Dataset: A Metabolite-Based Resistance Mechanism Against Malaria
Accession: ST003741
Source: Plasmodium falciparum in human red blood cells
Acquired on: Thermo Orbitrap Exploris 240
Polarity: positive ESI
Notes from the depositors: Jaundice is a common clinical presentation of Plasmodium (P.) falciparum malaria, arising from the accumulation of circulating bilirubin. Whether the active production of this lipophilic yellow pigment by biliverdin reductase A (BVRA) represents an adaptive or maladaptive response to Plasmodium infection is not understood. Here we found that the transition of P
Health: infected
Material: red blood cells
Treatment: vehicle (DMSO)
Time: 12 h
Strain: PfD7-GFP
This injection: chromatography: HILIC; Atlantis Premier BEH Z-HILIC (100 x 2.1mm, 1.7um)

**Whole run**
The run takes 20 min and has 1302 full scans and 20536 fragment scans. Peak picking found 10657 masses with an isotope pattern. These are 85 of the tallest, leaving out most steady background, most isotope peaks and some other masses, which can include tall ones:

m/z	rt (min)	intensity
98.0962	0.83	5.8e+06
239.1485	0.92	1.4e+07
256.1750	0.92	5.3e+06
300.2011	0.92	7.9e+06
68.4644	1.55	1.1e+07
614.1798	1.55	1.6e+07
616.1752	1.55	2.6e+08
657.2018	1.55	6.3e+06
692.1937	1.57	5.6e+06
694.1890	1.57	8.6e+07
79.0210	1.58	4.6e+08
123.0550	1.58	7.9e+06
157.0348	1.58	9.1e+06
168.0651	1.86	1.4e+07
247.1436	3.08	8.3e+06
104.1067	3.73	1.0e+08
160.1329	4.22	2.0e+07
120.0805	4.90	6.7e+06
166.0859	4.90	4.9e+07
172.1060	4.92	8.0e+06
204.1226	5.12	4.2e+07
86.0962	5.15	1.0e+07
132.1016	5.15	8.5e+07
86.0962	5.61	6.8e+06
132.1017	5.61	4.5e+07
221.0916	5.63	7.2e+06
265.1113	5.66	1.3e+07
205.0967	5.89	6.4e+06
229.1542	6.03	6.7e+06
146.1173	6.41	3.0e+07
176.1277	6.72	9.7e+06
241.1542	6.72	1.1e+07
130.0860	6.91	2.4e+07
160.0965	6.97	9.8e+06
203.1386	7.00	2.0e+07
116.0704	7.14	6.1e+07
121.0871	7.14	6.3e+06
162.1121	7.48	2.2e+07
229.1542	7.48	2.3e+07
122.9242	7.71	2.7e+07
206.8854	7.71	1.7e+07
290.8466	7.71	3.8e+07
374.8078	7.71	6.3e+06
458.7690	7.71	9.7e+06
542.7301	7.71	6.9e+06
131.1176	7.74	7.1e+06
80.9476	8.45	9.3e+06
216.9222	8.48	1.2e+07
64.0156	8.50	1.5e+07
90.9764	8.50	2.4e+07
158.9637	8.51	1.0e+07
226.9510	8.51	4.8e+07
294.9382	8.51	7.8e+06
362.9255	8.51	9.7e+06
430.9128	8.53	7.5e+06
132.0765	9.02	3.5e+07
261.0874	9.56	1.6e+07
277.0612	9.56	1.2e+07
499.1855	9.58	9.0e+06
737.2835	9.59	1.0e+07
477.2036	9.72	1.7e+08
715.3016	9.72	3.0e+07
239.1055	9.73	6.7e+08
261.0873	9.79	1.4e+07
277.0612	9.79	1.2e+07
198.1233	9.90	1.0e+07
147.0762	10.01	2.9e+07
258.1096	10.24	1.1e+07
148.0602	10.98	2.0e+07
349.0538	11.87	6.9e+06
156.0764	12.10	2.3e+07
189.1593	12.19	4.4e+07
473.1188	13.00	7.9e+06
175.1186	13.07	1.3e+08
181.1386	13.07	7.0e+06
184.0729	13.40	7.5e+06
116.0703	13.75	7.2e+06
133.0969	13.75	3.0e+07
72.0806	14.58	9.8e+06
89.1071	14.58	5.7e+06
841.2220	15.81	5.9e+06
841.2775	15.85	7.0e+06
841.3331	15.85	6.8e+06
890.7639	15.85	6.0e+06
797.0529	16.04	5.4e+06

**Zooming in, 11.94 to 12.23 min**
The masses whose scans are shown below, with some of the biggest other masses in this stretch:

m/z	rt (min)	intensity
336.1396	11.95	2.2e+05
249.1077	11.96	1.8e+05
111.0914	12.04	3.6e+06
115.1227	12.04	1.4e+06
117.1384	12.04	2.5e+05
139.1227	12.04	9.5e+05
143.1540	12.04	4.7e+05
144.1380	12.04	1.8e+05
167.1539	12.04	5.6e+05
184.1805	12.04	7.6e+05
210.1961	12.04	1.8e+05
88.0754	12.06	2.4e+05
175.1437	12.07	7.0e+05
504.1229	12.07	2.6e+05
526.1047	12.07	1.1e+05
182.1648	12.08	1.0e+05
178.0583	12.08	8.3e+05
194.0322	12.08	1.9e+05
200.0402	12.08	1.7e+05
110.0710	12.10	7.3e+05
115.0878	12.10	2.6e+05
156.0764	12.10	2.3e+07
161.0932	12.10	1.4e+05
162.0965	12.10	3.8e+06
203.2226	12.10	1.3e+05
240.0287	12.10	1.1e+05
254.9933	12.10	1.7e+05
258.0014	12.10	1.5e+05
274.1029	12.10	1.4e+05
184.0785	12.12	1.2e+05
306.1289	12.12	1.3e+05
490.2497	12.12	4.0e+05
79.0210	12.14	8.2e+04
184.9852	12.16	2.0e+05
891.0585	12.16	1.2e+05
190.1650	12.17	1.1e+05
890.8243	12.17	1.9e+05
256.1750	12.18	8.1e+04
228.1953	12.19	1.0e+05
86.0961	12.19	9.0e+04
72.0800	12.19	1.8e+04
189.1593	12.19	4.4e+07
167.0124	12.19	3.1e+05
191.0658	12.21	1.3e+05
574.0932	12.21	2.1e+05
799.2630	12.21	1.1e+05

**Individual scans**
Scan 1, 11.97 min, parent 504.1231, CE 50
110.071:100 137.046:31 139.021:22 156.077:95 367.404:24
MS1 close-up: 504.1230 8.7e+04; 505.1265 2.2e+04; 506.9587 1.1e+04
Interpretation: Fragments with one fitting formula: 156.077 C6H10N3O2+, 110.071 C5H8N3+. Often a marker: 110.071 (histidine immonium); isomers are possible. Candidate ion formulas, none certain: C24H19FN7O3S+ 0.20. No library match.

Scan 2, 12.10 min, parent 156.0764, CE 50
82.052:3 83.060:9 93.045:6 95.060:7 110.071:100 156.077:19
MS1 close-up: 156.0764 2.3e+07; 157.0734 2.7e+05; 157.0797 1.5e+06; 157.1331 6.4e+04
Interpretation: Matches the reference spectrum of histidine. Formula C6H9N3O2, ion [M+H]+, structure NC(Cc1cnc[nH]1)C(=O)O. Regioisomers cannot be ruled out by MS2.
Annotated peaks:
  m/z 83.060 C4H7N2+ (piece *Cc1cnc[nH]1)
  m/z 93.045 C5H5N2+ (CH5NO2 lost)
  m/z 95.060 C5H7N2+ (CH3NO2 lost)
  m/z 110.071 C5H8N3+ histidine immonium
  m/z 156.077 precursor

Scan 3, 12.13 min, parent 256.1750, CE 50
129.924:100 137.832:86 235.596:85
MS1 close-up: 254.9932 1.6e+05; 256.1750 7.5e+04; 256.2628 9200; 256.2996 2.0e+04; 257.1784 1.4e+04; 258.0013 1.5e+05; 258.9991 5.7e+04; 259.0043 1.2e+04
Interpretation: Ion formula probably C10H26NO6+. This ion alone may not settle the call. Much of the strong signal is not assigned to this ion.

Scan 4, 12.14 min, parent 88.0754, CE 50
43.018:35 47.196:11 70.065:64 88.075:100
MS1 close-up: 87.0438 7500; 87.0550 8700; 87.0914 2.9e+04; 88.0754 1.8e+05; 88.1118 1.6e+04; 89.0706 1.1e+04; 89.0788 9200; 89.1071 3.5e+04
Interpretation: C4H10NO+; most likely C4H9NO as [M+H]+. No structure assigned. (p = 0.88).
Chance of each structure for C4H9NO [M+H]+:
  0.12 Dimethylacetamide, CC(=O)N(C)C
  0.07 3-aminobutan-2-one, CC(=O)C(C)N
  0.04 pyrrolidin-3-ol, OC1CCNC1
  0.03 2-(1-Aziridinyl)ethanol, OCCN1CC1
  0.74 none of these
Annotated peaks:
  m/z 43.018 C2H3O+ (C2H7N lost)
  m/z 70.065 C4H8N+ (H2O lost)
  m/z 88.075 precursor

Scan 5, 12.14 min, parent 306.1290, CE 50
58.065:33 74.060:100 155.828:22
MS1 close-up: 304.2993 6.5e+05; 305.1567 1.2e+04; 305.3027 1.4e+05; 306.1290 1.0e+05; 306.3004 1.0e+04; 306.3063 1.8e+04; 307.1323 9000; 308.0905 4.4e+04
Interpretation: Ion formula probably C11H20N3O7+. (p = 0.56).
Chance of each structure for C11H19N3O7 [M+H]+:
  0.37 Thr-Gly-Glu, CC(O)C(N)C(=O)NCC(=O)NC(CCC(=O)O)C(=O)O
  0.04 Thr-Ala-Asp, CC(NC(=O)C(N)C(C)O)C(=O)NC(CC(=O)O)C(=O)O
  0.59 none of these
Annotated peaks:
  m/z 58.065 C3H8N+
  m/z 74.060 C3H8NO+

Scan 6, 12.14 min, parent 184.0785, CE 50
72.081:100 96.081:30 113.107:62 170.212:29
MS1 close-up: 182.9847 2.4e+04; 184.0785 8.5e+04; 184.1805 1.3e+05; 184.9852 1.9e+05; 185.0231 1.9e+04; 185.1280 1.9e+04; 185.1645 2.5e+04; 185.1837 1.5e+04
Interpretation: C9H14NOS+; most likely C9H13NOS as [M+H]+. No structure assigned. A better scan would help confirm this. (p = 0.77) The spectrum may be mixed.
Annotated peaks:
  m/z 72.081 C4H10N+
  m/z 96.081 C6H10N+ (C3H4OS lost)

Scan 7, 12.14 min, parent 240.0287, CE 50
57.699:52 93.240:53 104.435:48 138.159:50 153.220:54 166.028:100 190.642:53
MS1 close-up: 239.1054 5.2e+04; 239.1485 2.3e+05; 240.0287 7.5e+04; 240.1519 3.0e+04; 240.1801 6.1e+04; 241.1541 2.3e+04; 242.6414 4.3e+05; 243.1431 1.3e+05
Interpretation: Ion formula probably C13H6NO4+. A better scan would help confirm this. Much of the strong signal is not assigned to this ion. The spectrum may be mixed.

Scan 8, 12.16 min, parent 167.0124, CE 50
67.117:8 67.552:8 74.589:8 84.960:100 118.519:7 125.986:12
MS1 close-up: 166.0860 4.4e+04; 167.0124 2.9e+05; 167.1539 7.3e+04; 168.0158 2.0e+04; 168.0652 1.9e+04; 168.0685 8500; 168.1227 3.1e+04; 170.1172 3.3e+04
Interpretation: Reads as calcium adduct ion (CaC5H7N2O2+). A better scan would help confirm this. (p = 0.87)

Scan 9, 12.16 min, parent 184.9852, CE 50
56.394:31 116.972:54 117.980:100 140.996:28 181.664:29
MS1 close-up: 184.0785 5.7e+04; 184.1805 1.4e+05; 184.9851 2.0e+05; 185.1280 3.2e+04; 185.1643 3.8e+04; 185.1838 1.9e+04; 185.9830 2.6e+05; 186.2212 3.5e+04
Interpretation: Likely inorganic or metal-containing ion. A better scan would help confirm this. (p = 0.78)

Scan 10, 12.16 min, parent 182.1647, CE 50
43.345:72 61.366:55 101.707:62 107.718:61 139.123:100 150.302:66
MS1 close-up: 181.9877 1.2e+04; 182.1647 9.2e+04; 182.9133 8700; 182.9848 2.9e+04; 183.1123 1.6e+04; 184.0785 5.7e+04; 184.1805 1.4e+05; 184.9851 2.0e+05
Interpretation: Ion formula C10H20N3+; adduct and structure open. A better scan would help confirm this. Much of the strong signal is not assigned to this ion.

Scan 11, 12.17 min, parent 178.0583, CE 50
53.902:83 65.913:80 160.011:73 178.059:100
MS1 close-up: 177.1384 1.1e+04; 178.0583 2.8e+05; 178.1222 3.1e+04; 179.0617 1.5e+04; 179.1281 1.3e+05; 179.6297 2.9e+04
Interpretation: Comes out with scan 2, and together they fit one molecule, C6H9N3O2, as [M+H]+ there and [M+Na]+ here. That would make the ion C6H9N3NaO2+.

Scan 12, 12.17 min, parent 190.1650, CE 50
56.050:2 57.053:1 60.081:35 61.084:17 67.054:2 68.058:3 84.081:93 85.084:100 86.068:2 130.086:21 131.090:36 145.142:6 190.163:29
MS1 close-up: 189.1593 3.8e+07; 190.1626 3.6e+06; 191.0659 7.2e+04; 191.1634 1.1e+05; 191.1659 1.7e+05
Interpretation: Formula: undetermined. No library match.

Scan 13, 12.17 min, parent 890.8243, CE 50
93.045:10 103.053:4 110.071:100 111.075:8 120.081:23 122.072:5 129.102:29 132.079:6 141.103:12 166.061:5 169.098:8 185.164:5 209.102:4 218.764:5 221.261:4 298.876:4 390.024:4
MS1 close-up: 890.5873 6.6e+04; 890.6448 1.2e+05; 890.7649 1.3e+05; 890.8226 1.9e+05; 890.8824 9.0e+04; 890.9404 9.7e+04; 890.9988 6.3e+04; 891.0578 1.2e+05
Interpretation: Fragments with one fitting formula: 129.102 C6H13N2O+, 122.072 C6H8N3+, 120.081 C8H10N+, 110.071 C5H8N3+, 93.045 C5H5N2+. Often a marker: 120.081 (phenylalanine immonium), 110.071 (histidine immonium); isomers are possible. Formula: undetermined. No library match. The spectrum may be mixed.

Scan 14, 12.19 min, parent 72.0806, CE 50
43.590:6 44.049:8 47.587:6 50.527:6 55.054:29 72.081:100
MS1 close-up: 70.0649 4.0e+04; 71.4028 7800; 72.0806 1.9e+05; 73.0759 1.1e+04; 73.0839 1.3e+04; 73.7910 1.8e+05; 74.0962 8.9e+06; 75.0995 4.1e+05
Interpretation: C4H10N+; most likely C4H9N as [M+H]+. No structure assigned. (p = 0.88).
Chance of each structure:
  0.22 Pyrrolidine, C1CCNC1 as [M+H]+
  0.03 1-aminobutan-2-ol, CCC(O)CN as [M+H-H2O]+
  0.75 none of these
Annotated peaks:
  m/z 44.049 C2H6N+ (C2H4 lost)
  m/z 55.054 C4H7+ (NH3 lost)
  m/z 72.081 precursor

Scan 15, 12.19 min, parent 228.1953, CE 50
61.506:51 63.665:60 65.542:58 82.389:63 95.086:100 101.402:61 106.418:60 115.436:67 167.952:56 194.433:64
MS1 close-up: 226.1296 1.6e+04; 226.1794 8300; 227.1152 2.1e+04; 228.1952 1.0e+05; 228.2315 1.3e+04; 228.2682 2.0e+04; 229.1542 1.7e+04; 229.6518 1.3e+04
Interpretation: Ion formula C13H26NO2+; adduct and structure open. A better scan would help confirm this. Much of the strong signal is not assigned to this ion.

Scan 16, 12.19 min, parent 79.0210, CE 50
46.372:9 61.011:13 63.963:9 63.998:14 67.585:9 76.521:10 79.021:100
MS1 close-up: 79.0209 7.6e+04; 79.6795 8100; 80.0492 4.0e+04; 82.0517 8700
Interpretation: [M+H]+ of C2H6OS, probably Dimethyl sulfoxide, C[S+](C)[O-].

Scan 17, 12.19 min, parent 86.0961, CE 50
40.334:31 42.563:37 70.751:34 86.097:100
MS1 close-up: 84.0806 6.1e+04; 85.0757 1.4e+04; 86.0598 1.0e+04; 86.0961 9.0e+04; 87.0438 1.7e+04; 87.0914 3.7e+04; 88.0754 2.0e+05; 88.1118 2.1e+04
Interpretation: Ion formula C5H12N+; adduct and structure open. A better scan would help confirm this.

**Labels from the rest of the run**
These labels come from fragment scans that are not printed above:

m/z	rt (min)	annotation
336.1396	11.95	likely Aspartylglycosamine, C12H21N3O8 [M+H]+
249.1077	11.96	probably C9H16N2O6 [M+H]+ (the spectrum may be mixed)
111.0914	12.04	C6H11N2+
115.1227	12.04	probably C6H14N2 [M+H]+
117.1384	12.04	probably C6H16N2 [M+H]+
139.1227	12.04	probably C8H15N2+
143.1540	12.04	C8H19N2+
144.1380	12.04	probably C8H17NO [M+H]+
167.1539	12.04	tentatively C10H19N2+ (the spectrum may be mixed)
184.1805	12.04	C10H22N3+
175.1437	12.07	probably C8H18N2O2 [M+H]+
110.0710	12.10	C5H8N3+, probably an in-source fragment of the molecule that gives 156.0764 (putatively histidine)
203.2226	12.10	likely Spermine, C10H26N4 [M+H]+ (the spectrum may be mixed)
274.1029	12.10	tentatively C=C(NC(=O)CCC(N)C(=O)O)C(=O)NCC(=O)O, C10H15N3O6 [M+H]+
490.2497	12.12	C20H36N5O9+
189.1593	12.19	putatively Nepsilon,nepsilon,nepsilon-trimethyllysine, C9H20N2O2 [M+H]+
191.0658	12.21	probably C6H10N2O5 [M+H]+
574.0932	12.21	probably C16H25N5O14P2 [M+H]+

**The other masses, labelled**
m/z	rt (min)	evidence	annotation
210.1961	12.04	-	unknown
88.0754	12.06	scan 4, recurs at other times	probably C4H9NO [M+H]+ (perhaps background, or a peak's tail)
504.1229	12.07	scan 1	unknown
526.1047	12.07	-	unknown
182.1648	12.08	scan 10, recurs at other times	probably C10H20N3+ (the spectrum may be mixed) (perhaps background, or a peak's tail)
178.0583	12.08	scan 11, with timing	probably [M+Na]+ of the molecule that gives 156.0764 (putatively histidine)
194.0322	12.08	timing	probably [M+K]+ of the molecule that gives 156.0764 (putatively histidine)
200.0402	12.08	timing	probably [M+2Na-H]+ of the molecule that gives 156.0764 (putatively histidine)
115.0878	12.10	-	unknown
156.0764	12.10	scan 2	putatively histidine, C6H9N3O2 [M+H]+
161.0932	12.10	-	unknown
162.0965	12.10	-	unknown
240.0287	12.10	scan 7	tentatively C13H6NO4+ (the spectrum may be mixed)
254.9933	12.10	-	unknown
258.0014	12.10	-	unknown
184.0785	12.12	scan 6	probably C9H13NOS [M+H]+ (the spectrum may be mixed)
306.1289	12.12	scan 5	tentatively C11H20N3O7+
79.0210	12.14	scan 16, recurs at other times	likely Dimethyl sulfoxide, C2H6OS [M+H]+, usually a lab contaminant (perhaps background, or a peak's tail)
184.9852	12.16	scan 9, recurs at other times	probably an inorganic or metal-containing ion (perhaps background, or a peak's tail)
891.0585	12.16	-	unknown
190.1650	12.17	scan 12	unknown
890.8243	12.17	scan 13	unknown
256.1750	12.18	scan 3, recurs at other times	tentatively C10H26NO6+ (the spectrum may be mixed) (perhaps background, or a peak's tail)
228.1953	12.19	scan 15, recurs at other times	probably C13H26NO2+ (the spectrum may be mixed) (perhaps background, or a peak's tail)
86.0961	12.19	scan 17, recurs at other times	probably C5H12N+ (perhaps background, or a peak's tail)
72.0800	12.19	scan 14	probably C4H9N [M+H]+
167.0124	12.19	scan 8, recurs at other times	probably a calcium adduct ion (perhaps background, or a peak's tail)
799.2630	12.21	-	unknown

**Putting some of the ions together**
- At 12.10 min, 5 masses probably come from one molecule, putatively histidine (C6H9N3O2): 156.0764 [M+H]+, 178.0583 [M+Na]+, 194.0322 [M+K]+, 200.0402 [M+2Na-H]+ and 110.0710 fragment.